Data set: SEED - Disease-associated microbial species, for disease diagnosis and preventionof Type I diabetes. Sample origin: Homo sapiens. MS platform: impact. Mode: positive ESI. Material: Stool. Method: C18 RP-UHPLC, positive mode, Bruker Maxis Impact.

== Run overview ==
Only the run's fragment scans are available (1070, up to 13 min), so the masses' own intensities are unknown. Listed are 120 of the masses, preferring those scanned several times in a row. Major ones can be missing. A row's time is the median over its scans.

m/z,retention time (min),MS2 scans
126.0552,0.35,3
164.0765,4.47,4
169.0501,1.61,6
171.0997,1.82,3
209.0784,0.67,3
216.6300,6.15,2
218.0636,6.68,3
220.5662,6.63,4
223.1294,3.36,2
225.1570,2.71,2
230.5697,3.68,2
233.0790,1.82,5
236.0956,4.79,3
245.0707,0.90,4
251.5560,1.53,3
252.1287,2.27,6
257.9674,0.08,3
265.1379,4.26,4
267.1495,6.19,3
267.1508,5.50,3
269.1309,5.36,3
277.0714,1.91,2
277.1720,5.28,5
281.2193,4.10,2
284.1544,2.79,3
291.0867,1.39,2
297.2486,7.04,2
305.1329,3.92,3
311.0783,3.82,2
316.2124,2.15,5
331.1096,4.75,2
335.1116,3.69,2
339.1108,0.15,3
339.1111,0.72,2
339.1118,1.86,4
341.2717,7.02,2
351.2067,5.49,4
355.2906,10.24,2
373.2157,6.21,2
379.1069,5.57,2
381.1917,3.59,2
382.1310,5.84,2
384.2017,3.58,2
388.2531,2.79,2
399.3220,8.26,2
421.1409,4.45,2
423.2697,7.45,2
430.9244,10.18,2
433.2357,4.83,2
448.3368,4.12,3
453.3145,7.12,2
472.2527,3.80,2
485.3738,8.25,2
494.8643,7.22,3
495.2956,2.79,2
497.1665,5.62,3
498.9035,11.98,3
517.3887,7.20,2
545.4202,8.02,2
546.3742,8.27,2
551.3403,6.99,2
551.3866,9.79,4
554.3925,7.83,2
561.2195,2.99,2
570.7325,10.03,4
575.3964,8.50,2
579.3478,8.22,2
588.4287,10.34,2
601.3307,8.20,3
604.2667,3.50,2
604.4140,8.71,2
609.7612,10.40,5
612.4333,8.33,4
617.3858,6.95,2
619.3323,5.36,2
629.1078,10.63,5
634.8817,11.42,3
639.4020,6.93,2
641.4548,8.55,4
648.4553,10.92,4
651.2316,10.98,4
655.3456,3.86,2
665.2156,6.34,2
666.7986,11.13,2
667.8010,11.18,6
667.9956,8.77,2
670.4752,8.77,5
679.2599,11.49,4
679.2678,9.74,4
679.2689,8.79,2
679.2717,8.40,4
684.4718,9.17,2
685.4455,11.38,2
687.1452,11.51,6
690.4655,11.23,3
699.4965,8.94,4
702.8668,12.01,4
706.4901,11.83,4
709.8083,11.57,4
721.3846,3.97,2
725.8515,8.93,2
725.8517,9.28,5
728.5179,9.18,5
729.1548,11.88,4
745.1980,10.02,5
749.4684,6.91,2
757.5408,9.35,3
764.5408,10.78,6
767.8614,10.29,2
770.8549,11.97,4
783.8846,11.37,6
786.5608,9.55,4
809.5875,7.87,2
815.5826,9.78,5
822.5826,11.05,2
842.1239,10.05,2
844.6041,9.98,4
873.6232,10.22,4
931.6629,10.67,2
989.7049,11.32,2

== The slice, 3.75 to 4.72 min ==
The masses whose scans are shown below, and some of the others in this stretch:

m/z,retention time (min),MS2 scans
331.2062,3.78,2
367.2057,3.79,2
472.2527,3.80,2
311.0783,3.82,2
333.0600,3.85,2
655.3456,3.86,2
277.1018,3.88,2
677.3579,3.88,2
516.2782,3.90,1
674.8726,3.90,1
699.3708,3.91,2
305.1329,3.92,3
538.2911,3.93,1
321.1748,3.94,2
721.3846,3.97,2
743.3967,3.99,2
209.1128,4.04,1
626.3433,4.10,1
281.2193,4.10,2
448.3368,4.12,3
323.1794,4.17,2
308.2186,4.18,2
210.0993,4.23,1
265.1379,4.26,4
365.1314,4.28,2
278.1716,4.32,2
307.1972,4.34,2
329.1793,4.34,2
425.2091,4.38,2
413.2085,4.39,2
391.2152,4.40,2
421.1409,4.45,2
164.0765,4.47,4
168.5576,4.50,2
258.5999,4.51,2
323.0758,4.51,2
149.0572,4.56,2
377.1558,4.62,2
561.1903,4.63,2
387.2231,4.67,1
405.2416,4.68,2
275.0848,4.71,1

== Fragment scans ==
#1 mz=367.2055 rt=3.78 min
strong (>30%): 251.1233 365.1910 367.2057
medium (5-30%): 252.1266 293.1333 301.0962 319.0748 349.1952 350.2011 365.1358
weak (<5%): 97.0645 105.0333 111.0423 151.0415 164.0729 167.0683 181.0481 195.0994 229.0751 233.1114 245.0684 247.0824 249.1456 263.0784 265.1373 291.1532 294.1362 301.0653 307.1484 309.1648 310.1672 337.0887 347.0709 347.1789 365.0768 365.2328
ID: Best ion formula, uncertain: C18H32NaO6+. A better scan would help confirm this.

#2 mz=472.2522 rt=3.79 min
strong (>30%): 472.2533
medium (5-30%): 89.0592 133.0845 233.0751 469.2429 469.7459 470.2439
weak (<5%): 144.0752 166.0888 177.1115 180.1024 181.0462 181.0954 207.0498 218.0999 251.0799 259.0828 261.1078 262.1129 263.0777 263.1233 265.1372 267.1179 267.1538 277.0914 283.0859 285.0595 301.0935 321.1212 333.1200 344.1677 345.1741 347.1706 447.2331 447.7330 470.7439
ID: Low-mass fragments fit 144.0752 C5H10N3O2+, 89.0592 C4H9O2+. Possible markers: 89.0592 (polyethylene glycol unit).

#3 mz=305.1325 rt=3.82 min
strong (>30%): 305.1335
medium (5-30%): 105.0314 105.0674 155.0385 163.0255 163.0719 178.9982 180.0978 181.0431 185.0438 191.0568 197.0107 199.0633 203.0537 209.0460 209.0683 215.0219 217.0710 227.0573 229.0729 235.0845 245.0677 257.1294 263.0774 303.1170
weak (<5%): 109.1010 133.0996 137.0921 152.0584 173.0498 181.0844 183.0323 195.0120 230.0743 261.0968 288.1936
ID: Precursor loses CH4S to 257.1294.

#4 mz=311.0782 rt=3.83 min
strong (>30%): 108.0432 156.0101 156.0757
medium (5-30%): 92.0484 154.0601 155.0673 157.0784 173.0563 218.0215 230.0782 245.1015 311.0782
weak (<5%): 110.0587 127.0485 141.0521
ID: [M+H]+, C12H14N4O4S, COc1cc(NS(=O)(=O)c2ccc(N)cc2)nc(OC)n1, Sulfadimethoxine [level 2] Ambiguous: Sulfadoxine (COc1ncnc(NS(=O)(=O)c2ccc(N)cc2)c1OC) fits too. Class: Benzenoids / Benzene and substituted derivatives.
Peaks:
92.0484 = C6H6N+
127.0485 = C5H7N2O2+
154.0601 = C6H8N3O2+
156.0757 = C6H10N3O2+
173.0563 = C6H9N2O4+
245.1015 = C12H13N4O2+ (H2O2S lost)
311.0782 = C12H15N4O4S+ (precursor)

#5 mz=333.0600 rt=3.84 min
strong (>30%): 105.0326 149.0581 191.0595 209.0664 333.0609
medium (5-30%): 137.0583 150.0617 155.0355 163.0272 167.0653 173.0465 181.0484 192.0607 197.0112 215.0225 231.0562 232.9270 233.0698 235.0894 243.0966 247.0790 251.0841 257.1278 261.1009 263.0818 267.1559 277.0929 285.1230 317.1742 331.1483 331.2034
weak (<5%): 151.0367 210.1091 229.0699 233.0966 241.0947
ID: Elutes with scan 4, and the two masses fit one molecule, C12H14N4O4S, as [M+H]+ there and [M+Na]+ here. [M+Na]+ of C12H14N4O4S, probably Sulfadimethoxine, COc1cc(NS(=O)(=O)c2ccc(N)cc2)nc(OC)n1. Likely class: Benzene and substituted derivatives. Another ion of the same compound would help confirm this.
Peaks:
151.0367 = C6H8NaO3+
167.0653 = C8H11N2S+
247.0790 = C9H12N4NaO3+ (C3H2OS lost)
261.1009 = C12H13N4O3+ (HNaOS lost)
333.0609 = C12H14N4NaO4S+ (precursor)

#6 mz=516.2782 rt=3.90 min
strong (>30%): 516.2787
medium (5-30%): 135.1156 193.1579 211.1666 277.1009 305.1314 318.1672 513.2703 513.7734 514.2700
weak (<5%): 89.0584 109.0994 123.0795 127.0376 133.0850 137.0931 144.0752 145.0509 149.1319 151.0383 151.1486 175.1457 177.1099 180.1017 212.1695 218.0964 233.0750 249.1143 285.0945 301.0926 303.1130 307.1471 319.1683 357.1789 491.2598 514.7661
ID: Low-mass fragments fit 144.0752 C5H10N3O2+, 89.0584 C4H9O2+. Possible markers: 89.0584 (polyethylene glycol unit).

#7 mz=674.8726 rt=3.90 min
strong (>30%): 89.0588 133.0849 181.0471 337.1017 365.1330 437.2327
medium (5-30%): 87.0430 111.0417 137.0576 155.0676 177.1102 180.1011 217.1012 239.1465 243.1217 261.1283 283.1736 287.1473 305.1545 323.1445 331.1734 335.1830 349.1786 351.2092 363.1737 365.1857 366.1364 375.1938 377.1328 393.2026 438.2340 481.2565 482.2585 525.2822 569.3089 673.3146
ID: Low-mass fragments fit 89.0588 C4H9O2+, 87.0430 C4H7O2+. Possible markers: 89.0588 (polyethylene glycol unit).

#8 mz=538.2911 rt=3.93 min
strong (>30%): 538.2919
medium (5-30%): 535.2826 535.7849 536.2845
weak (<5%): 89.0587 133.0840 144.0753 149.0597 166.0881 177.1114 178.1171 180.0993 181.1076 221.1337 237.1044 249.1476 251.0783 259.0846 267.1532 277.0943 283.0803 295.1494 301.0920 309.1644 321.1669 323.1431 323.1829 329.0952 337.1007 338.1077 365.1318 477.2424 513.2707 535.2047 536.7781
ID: Low-mass fragments fit 144.0753 C5H10N3O2+, 89.0587 C4H9O2+. Possible markers: 89.0587 (polyethylene glycol unit).

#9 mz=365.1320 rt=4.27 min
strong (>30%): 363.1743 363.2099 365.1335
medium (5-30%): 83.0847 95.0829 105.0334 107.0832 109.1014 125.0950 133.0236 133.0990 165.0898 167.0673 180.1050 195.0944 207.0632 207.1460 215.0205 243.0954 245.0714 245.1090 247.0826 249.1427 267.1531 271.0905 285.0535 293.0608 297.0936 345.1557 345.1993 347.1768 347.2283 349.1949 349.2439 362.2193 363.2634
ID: Best ion formula, uncertain: C20H22NaO5+. Another ion of the same compound would help confirm this.

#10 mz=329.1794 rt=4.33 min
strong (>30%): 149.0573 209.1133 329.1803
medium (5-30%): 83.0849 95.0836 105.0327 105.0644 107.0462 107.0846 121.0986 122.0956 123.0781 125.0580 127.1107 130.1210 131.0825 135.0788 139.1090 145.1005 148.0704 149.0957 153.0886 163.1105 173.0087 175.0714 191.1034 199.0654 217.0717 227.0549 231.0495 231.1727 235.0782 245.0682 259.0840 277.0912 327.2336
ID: Low-mass fragments fit 105.0644 C3H9N2O2+, 83.0849 C6H11+.

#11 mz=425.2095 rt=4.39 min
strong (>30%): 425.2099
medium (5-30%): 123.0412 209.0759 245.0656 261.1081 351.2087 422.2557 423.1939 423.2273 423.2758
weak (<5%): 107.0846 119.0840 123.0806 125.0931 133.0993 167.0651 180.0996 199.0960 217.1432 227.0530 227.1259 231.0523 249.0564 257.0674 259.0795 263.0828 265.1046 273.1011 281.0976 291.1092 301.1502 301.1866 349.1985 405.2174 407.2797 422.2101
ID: Precursor loses C2H2O3 to 351.2087.

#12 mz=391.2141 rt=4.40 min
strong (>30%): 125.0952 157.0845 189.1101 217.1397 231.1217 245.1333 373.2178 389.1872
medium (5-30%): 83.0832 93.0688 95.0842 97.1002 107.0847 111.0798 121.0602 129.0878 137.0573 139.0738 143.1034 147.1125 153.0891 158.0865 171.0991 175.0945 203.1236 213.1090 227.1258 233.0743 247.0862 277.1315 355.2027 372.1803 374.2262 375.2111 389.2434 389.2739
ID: Best ion formula, uncertain: C20H32NaO6+. A better scan would help confirm this.
Peaks:
97.1002 = C7H13+
137.0573 = C6H10NaO2+
153.0891 = C7H14NaO2+
171.0991 = C7H16NaO3+
189.1101 = C9H17O4+
213.1090 = C9H18NaO4+
245.1333 = C10H22NaO5+

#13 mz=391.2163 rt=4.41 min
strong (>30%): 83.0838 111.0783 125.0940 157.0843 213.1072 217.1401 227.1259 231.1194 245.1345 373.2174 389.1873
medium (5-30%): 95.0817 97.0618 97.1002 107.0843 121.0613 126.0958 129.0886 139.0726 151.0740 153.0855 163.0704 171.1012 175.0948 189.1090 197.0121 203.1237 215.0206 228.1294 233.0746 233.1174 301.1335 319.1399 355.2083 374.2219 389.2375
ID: Low-mass fragments fit 97.1002 C7H13+, 83.0838 C6H11+.

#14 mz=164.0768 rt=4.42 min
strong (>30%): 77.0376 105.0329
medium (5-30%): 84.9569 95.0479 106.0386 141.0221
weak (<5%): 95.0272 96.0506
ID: Best ion formula, uncertain: C10H11O2+. What was isolated is the M+1 isotope of that ion.

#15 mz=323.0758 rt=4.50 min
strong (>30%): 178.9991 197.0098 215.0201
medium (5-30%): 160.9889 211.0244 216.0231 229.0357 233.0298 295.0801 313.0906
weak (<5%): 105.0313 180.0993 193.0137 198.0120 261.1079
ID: Reads as metal adduct ion.

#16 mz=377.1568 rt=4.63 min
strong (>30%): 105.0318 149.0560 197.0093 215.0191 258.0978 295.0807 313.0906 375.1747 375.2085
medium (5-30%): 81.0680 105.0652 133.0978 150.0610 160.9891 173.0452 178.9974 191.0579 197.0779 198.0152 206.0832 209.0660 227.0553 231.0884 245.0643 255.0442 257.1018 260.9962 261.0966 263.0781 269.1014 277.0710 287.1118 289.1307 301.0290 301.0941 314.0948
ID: Ranked ion formulas (unconfirmed): C15H25N2O9+ 0.24.

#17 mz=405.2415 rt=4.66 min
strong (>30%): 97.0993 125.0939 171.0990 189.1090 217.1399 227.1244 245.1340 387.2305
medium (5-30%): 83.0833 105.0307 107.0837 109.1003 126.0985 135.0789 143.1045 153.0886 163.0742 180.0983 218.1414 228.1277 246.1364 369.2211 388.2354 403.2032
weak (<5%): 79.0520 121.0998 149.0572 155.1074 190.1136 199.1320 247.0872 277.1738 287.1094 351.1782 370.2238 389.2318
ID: Precursor loses H2O to 387.2305, 2 H2O to 369.2211.

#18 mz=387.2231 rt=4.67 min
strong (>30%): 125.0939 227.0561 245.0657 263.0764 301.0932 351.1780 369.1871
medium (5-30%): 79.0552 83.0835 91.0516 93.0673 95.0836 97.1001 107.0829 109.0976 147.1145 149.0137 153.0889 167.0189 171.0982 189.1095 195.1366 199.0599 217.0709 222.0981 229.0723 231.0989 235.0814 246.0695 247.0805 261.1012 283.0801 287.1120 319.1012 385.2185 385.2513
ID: Low-mass fragments fit 97.1001 C7H13+, 79.0552 C6H7+.

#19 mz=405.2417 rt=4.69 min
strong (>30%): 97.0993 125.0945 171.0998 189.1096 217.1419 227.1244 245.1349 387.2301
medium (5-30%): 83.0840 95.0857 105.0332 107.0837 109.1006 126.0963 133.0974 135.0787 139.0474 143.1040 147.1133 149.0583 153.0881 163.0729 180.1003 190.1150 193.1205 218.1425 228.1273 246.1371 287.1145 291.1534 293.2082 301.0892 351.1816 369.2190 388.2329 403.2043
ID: Precursor loses H2O to 387.2301, 2 H2O to 369.2190. Low-mass fragments fit 83.0840 C6H11+.

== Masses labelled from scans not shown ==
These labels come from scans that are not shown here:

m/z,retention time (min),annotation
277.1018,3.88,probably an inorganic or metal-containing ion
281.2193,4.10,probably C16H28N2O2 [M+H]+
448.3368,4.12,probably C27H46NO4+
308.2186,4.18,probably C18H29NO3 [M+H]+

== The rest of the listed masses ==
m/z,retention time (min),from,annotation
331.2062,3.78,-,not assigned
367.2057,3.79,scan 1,tentatively C18H32NaO6+
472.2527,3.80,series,"probably an ethoxylated polymer, one of a series with steps of C2H4O"
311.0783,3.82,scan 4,"putatively Sulfadimethoxine or an isomer, C12H14N4O4S [M+H]+, often an added standard"
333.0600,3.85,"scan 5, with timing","probably [M+Na]+ of the molecule that gives 311.0783 (putatively Sulfadimethoxine or an isomer), often an added standard"
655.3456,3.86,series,"probably an ethoxylated polymer, one of a series with steps of C2H4O"
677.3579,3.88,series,"probably an ethoxylated polymer, one of a series with steps of C2H4O"
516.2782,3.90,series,"probably an ethoxylated polymer, one of a series with steps of C2H4O"
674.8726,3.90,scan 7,not assigned
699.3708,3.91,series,"probably an ethoxylated polymer, one of a series with steps of C2H4O"
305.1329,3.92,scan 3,not assigned
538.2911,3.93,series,"probably an ethoxylated polymer, one of a series with steps of C2H4O"
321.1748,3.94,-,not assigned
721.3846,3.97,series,"probably an ethoxylated polymer, one of a series with steps of C2H4O"
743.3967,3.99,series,"probably an ethoxylated polymer, one of a series with steps of C2H4O"
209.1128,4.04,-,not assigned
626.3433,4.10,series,"probably an ethoxylated polymer, one of a series with steps of C2H4O"
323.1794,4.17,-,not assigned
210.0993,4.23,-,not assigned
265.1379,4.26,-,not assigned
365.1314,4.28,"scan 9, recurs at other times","tentatively C20H22NaO5+ (perhaps background, or a peak's tail)"
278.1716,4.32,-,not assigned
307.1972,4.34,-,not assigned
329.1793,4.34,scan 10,not assigned
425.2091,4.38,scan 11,not assigned
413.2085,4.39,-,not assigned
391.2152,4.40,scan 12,tentatively C20H32NaO6+
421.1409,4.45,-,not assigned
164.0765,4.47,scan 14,perhaps an isotope peak of C10H11O2+
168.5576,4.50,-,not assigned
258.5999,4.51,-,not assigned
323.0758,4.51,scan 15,probably a metal adduct ion
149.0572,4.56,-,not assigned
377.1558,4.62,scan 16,not assigned
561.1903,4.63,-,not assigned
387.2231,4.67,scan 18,not assigned
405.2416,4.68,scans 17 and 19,not assigned
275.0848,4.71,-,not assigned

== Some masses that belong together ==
- At 3.82 min, 2 masses probably come from one molecule, putatively Sulfadimethoxine or an isomer (C12H14N4O4S), often an added standard: 311.0783 [M+H]+ and 333.0600 [M+Na]+.